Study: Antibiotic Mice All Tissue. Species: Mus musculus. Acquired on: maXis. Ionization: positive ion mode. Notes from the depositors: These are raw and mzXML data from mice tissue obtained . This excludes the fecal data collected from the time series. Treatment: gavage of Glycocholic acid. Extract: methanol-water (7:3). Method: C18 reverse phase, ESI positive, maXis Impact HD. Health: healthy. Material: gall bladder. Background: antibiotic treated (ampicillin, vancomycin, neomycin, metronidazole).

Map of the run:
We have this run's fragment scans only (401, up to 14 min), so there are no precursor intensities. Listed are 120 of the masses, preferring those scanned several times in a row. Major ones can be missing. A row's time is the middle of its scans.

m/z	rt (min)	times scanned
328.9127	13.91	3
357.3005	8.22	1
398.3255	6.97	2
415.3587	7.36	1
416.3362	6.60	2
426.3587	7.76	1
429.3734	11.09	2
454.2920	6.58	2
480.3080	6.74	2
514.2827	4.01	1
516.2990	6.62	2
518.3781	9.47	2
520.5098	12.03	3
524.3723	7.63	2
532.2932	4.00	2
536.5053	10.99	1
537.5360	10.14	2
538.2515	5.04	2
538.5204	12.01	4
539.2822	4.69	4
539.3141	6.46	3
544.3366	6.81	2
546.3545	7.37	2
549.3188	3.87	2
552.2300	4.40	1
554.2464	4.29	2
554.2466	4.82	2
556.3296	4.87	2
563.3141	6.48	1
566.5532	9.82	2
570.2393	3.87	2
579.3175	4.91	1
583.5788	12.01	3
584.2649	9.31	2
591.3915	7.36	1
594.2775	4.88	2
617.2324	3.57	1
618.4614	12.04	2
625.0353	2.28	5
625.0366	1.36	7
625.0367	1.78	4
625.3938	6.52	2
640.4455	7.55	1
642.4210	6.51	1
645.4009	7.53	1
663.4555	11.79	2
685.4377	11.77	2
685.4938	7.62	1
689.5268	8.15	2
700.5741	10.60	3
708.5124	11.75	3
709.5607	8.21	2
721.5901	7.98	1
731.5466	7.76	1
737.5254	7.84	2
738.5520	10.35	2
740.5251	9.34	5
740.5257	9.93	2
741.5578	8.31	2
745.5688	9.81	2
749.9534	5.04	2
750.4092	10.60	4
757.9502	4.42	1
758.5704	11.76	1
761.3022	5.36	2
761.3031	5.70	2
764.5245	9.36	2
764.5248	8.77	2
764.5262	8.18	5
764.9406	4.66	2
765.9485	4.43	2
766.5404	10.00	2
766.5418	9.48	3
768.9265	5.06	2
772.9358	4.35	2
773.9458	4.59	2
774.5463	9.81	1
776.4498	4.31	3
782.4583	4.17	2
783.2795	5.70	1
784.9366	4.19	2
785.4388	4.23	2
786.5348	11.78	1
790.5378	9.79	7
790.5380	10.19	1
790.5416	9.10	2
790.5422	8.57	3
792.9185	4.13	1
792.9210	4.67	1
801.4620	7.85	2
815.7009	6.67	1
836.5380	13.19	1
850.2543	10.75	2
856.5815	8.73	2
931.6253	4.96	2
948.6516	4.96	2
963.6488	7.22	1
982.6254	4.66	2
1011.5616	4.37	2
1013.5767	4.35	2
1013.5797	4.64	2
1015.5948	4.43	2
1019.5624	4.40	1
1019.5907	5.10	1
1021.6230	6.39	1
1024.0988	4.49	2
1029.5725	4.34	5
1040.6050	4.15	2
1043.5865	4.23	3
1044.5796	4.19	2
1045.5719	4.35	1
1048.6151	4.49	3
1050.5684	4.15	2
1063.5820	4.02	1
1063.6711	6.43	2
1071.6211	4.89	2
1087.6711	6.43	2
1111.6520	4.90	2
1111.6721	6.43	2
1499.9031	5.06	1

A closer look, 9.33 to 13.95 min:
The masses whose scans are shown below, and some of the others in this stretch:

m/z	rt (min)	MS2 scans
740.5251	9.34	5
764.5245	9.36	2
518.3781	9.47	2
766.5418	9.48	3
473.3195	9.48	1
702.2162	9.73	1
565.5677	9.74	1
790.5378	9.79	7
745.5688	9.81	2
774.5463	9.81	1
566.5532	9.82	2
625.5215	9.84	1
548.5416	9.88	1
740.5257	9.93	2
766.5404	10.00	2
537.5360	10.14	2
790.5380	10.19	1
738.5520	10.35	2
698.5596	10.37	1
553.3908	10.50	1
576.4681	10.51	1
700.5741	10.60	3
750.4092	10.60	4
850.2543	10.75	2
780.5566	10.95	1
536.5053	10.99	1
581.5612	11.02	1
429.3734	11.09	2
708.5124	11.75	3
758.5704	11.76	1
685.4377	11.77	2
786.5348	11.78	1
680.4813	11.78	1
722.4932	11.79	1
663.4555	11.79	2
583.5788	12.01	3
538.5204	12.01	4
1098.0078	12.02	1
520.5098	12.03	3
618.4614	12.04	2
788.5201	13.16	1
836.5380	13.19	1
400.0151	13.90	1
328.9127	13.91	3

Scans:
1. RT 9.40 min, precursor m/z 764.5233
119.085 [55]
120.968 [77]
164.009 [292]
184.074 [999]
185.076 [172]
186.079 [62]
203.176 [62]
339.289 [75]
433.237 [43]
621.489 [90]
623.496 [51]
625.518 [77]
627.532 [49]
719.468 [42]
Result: Ion formula probably C41H76NNaO8P+. Confidence 0.58.
Assigned peaks:
- m/z 119.085 C9H11+
- m/z 120.968 C2H2O4P+
- m/z 433.237 C21H38O7P+
- m/z 623.496 C39H68NaO4+ (C2H8NO4P lost)
- m/z 627.532 C39H72NaO4+ (C2H4NO4P lost)

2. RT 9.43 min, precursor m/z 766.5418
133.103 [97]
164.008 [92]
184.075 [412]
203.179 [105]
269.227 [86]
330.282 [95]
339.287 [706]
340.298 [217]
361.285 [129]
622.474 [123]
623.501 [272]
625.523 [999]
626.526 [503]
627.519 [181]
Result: Composition C43H77NO8P+; not identified further. Confidence 0.99. Class: Glycerophospholipids.
Assigned peaks:
- m/z 164.008 C4H7NO4P+
- m/z 184.075 C12H10NO+
- m/z 203.179 C15H23+
- m/z 269.227 C20H29+
- m/z 339.287 C21H39O3+
- m/z 340.298 C24H38N+
- m/z 626.526 C37H73NO4P+ (C6H4O4 lost)

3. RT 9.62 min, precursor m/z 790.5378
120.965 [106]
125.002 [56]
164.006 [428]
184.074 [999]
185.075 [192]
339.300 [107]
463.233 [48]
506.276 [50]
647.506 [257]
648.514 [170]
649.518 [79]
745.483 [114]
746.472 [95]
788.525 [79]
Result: Ion formula probably C43H78NNaO8P+. Confidence 0.77.
Assigned peaks:
- m/z 745.483 C41H71NaO8P+ (C2H7N lost)
- m/z 746.472 C40H70NNaO8P+ (C3H8 lost)

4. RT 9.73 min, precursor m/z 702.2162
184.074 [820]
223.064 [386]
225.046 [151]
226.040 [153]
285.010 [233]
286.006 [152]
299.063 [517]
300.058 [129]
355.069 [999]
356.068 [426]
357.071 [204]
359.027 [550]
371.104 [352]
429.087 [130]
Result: Reads as siloxane background ion. Confidence 0.95.

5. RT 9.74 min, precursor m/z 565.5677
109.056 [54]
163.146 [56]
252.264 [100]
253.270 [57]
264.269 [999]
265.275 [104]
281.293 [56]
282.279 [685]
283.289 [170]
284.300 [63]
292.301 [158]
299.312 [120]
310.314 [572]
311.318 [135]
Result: Ion formula probably C36H73N2O2+. Confidence 0.70.
Structure candidates for C36H72N2O2 [M+H]+, most likely first:
- CCCCCCCCCCCCCC=CC(O)C(CN)NC(=O)CCCCCCCCCCCCCCCCC (0.28)
- N-[2-(hexadecanoylamino)ethyl]octadecanamide, CCCCCCCCCCCCCCCCCC(=O)NCCNC(=O)CCCCCCCCCCCCCCC (0.09)
- something else (0.63)
Assigned peaks:
- m/z 264.269 C18H34N+
- m/z 281.293 C18H37N2+
- m/z 282.279 C18H36NO+
- m/z 292.301 C20H38N+

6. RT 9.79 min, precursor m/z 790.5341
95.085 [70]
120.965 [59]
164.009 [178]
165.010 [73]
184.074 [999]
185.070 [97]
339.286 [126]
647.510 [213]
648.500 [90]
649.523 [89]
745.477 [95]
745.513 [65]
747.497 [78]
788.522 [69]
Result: Ion formula probably C45H77NO8P+. Confidence 0.68. Class: Glycerophospholipids.
Assigned peaks:
- m/z 95.085 C7H11+
- m/z 164.009 C4H7NO4P+
- m/z 339.286 C21H39O3+
- m/z 649.523 C43H69O4+ (C2H8NO4P lost)
- m/z 745.477 C43H70O8P+ (C2H7N lost)
- m/z 745.513 C44H74O7P+ (CH3NO lost)
- m/z 747.497 C43H72O8P+ (C2H5N lost)

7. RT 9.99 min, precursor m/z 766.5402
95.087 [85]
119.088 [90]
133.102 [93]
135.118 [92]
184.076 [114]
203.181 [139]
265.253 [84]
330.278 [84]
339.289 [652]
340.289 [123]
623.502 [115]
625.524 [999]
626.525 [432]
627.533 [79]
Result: Composition C43H77NO8P+; not identified further. Confidence 1.00. Class: Glycerophospholipids.
Assigned peaks:
- m/z 133.102 C10H13+
- m/z 184.076 C12H10NO+
- m/z 203.181 C15H23+
- m/z 265.253 C18H33O+
- m/z 330.278 C22H36NO+
- m/z 339.289 C21H39O3+
- m/z 627.533 C41H71O4+ (C2H6NO4P lost)

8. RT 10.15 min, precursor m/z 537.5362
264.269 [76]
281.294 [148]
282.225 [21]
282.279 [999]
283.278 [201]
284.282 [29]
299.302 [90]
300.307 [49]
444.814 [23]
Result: Tentatively N-[2-(hexadecanoylamino)ethyl]hexadecanamide, CCCCCCCCCCCCCCCC(=O)NCCNC(=O)CCCCCCCCCCCCCCC or a related isomer (C34H68N2O2, [M+H]+). Confidence 0.67. Class: Fatty Acyls.
Assigned peaks:
- m/z 264.269 C18H34N+
- m/z 281.294 C18H37N2+
- m/z 282.279 C18H36NO+
- m/z 299.302 C18H39N2O+

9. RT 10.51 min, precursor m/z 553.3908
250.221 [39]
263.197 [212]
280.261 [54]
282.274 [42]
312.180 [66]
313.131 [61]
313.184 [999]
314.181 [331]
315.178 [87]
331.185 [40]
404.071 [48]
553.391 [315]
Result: Ion formula probably C30H58NaO5S+. Confidence 0.67.
Structure candidates for C30H58O5S [M+Na]+, most likely first:
- Didodecyl 3,3'-sulphinylbispropionate, CCCCCCCCCCCCOC(=O)CC[S+]([O-])CCC(=O)OCCCCCCCCCCCC (0.35)
- something else (0.65)
Assigned peaks:
- m/z 313.184 C17H29O3S+
- m/z 553.391 precursor

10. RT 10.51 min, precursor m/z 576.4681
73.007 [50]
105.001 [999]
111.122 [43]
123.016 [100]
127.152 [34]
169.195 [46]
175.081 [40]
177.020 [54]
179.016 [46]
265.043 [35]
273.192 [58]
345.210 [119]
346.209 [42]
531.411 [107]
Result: Ion formula probably C32H66NO5S+. Confidence 0.72.
Assigned peaks:
- m/z 105.001 C3H5O2S+
- m/z 169.195 C12H25+
- m/z 177.020 C6H9O4S+
- m/z 531.411 C30H59O5S+ (C2H7N lost)

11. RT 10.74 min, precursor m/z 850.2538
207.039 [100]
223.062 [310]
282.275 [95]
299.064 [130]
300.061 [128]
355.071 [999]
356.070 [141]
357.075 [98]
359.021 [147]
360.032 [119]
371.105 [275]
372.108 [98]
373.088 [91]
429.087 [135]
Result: Reads as siloxane background ion. A better scan would help confirm this. Confidence 0.93.

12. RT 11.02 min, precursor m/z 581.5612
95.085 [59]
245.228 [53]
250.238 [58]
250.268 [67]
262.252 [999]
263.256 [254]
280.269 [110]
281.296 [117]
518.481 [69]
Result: Likely formula C36H69NO3 ([M+NH4]+, ion C36H73N2O3+). A better scan would help confirm this. Confidence 0.88.
Assigned peaks:
- m/z 95.085 C7H11+
- m/z 262.252 C18H32N+
- m/z 281.296 C18H37N2+

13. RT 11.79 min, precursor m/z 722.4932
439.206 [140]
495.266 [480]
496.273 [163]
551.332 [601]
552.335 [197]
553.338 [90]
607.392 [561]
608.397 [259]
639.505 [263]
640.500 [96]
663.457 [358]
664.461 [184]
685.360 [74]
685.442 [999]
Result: Ranked ion formulas (unconfirmed): C37H73NO10P+ 0.17.

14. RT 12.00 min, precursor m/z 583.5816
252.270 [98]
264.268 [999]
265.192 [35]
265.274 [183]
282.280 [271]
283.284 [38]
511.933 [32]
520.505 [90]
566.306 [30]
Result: Tentatively the lipid Cer 36:1;O2 (C36H71NO3, [M+NH4]+). Confidence 0.61.
Assigned peaks:
- m/z 252.270 C17H34N+
- m/z 264.268 C18H34N+
- m/z 282.280 C18H36NO+
- m/z 520.505 C34H66NO2+

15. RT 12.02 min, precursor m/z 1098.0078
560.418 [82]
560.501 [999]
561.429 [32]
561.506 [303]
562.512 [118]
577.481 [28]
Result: Composition C68H134N2NaO6+; not identified further. This ion alone may not settle the call. Much of the strong signal is not assigned to this ion.

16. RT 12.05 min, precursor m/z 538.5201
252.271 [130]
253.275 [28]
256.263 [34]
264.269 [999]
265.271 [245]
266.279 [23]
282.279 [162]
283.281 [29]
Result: ceramide; Cer 18:1;O2/16:0; C34H67NO3; [M+H]+.
Assigned peaks:
- m/z 264.269 C18H34N+
- m/z 282.279 C18H36NO+

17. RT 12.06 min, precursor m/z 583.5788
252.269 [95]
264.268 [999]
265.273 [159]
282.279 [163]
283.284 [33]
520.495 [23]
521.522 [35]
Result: Tentatively the lipid Cer 36:1;O2 (C36H71NO3, [M+NH4]+). Confidence 0.60.
Assigned peaks:
- m/z 252.269 C17H34N+
- m/z 264.268 C18H34N+
- m/z 282.279 C18H36NO+

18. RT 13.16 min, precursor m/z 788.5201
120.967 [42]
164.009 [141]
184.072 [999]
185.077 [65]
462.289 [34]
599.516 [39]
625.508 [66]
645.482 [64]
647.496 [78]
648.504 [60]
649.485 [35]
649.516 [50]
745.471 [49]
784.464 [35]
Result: Ion formula probably C43H76NNaO8P+. Confidence 0.59.
Assigned peaks:
- m/z 120.967 C2H2O4P+
- m/z 745.471 C41H71NaO8P+ (C2H5N lost)

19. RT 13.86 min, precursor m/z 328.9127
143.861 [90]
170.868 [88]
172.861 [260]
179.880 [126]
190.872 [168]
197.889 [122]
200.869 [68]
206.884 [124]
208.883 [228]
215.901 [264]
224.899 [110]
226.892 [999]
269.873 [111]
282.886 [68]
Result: Reads as inorganic or metal-containing ion. Confidence 0.80.

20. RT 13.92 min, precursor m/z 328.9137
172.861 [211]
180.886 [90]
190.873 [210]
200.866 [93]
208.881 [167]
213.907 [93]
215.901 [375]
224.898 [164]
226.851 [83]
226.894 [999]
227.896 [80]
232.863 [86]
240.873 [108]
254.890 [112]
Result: Reads as inorganic or metal-containing ion. Confidence 0.80.

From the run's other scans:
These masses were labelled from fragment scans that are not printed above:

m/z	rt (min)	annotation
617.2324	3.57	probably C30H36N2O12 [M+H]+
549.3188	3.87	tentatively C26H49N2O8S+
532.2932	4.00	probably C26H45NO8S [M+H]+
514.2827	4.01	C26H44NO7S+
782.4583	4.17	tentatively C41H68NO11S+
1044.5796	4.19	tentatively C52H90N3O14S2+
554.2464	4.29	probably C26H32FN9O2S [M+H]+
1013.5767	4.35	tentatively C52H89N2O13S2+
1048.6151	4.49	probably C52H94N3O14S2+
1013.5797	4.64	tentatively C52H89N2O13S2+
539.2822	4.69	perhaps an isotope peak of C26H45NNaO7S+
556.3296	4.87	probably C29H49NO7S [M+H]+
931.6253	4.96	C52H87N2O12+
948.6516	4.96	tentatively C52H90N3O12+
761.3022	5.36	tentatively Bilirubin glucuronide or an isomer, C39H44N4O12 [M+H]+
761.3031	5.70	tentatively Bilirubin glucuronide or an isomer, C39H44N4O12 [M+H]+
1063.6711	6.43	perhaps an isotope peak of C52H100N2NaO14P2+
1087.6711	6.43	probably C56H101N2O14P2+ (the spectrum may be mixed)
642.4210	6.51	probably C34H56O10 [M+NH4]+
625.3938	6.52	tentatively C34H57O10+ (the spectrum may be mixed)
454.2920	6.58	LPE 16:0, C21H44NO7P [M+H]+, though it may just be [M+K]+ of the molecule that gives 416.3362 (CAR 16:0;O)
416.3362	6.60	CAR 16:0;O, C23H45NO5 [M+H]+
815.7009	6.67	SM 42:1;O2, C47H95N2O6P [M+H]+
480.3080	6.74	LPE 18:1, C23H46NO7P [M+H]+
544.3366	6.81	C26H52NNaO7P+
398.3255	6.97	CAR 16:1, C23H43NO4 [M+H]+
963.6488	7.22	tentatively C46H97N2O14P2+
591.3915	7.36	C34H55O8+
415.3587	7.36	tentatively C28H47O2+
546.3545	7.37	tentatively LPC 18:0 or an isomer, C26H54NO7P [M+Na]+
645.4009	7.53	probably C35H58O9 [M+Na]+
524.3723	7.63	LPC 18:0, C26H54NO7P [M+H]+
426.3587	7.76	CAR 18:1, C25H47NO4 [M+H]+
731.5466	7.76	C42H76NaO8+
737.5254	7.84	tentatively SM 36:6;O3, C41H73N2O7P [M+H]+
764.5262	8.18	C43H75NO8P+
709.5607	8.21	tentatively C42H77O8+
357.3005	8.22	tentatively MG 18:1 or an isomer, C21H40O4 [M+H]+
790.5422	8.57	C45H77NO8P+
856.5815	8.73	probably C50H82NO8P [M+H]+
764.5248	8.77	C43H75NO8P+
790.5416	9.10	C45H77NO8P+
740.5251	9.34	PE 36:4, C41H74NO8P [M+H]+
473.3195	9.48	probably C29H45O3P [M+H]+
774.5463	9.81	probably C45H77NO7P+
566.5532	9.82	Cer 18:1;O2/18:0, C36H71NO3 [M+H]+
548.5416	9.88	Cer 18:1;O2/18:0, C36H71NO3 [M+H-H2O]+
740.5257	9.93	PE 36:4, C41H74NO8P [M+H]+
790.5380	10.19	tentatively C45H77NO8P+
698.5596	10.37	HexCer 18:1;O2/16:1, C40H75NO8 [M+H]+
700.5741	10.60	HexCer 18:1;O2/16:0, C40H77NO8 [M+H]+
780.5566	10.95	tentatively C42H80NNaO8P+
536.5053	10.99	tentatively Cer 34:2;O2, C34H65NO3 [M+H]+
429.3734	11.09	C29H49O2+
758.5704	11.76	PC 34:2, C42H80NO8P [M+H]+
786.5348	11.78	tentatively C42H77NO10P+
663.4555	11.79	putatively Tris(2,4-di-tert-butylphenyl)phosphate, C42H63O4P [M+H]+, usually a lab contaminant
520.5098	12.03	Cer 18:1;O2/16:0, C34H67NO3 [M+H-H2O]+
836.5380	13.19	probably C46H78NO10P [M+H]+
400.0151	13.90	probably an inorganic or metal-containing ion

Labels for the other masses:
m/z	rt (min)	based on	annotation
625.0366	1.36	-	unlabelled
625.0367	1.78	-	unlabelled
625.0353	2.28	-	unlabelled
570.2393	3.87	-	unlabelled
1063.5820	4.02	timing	probably [2M+H]+ of the molecule that gives 532.2932 (C26H45NO8S)
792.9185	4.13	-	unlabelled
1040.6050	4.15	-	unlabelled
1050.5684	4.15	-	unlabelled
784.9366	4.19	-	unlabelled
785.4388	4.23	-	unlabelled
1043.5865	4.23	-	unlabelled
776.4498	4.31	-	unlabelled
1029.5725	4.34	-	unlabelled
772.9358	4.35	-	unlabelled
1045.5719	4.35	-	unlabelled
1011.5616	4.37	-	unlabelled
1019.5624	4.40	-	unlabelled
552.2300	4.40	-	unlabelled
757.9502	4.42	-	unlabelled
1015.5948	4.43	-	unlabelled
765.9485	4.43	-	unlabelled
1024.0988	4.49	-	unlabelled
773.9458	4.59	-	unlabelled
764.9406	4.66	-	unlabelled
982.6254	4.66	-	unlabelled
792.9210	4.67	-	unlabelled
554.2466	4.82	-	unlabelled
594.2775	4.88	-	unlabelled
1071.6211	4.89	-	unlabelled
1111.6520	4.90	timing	probably [2M+H]+ of the molecule that gives 556.3296 (C29H49NO7S)
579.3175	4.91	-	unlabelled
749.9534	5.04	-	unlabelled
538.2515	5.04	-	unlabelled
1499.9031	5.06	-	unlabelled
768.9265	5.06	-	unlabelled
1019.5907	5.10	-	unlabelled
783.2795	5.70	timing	probably [M+Na]+ of the molecule that gives 761.3031 (tentatively Bilirubin glucuronide or an isomer)
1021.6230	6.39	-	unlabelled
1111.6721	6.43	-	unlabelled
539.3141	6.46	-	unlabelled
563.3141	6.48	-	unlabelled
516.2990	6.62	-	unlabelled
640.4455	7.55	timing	probably [M+NH4]+ of the molecule that gives 645.4009 (C35H58O9)
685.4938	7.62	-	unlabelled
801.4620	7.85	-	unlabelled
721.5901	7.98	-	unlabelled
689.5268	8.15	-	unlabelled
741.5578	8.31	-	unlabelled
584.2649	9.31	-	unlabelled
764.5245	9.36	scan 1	tentatively C41H76NNaO8P+
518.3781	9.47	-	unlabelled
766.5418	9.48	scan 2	C43H77NO8P+
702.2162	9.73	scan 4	probably a siloxane background ion
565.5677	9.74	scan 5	tentatively C36H73N2O2+
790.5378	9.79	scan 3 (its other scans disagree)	tentatively C43H78NNaO8P+
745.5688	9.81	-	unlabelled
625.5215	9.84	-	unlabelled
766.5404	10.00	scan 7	C43H77NO8P+
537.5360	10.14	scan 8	tentatively N-[2-(hexadecanoylamino)ethyl]hexadecanamide or an isomer, C34H68N2O2 [M+H]+, usually a lab contaminant
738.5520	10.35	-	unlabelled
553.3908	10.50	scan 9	tentatively C30H58NaO5S+
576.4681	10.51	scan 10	tentatively C32H66NO5S+
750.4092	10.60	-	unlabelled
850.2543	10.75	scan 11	probably a siloxane background ion
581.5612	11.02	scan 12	probably C36H69NO3 [M+NH4]+
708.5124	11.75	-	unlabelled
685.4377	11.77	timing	probably [M+Na]+ of the molecule that gives 663.4555 (putatively Tris(2,4-di-tert-butylphenyl)phosphate), usually a lab contaminant
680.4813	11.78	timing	probably [M+NH4]+ of the molecule that gives 663.4555 (putatively Tris(2,4-di-tert-butylphenyl)phosphate), usually a lab contaminant
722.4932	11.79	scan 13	unlabelled
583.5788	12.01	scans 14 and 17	tentatively Cer 36:1;O2, C36H71NO3 [M+NH4]+
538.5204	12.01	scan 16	Cer 18:1;O2/16:0, C34H67NO3 [M+H]+
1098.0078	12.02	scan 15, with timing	probably [2M+Na]+ of the molecule that gives 538.5204 (Cer 18:1;O2/16:0)
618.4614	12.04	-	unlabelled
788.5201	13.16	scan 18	tentatively C43H76NNaO8P+
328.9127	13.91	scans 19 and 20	probably an inorganic or metal-containing ion

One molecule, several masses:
- At 4.00 min, 2 masses probably come from one molecule, C26H45NO8S: 532.2932 [M+H]+ and 1063.5820 [2M+H]+.
- At 4.87 min, 2 masses probably come from one molecule, C29H49NO7S: 556.3296 [M+H]+ and 1111.6520 [2M+H]+.
- At 5.70 min, 2 masses probably come from one molecule, tentatively Bilirubin glucuronide or an isomer (C39H44N4O12): 761.3031 [M+H]+ and 783.2795 [M+Na]+.
- At 7.53 min, 2 masses probably come from one molecule, C35H58O9: 645.4009 [M+Na]+ and 640.4455 [M+NH4]+.
- At 11.79 min, 3 masses probably come from one molecule, putatively Tris(2,4-di-tert-butylphenyl)phosphate (C42H63O4P), usually a lab contaminant: 663.4555 [M+H]+, 685.4377 [M+Na]+ and 680.4813 [M+NH4]+.
- At 12.01 min, 2 masses probably come from one molecule, Cer 18:1;O2/16:0 (C34H67NO3): 538.5204 [M+H]+ and 1098.0078 [2M+Na]+.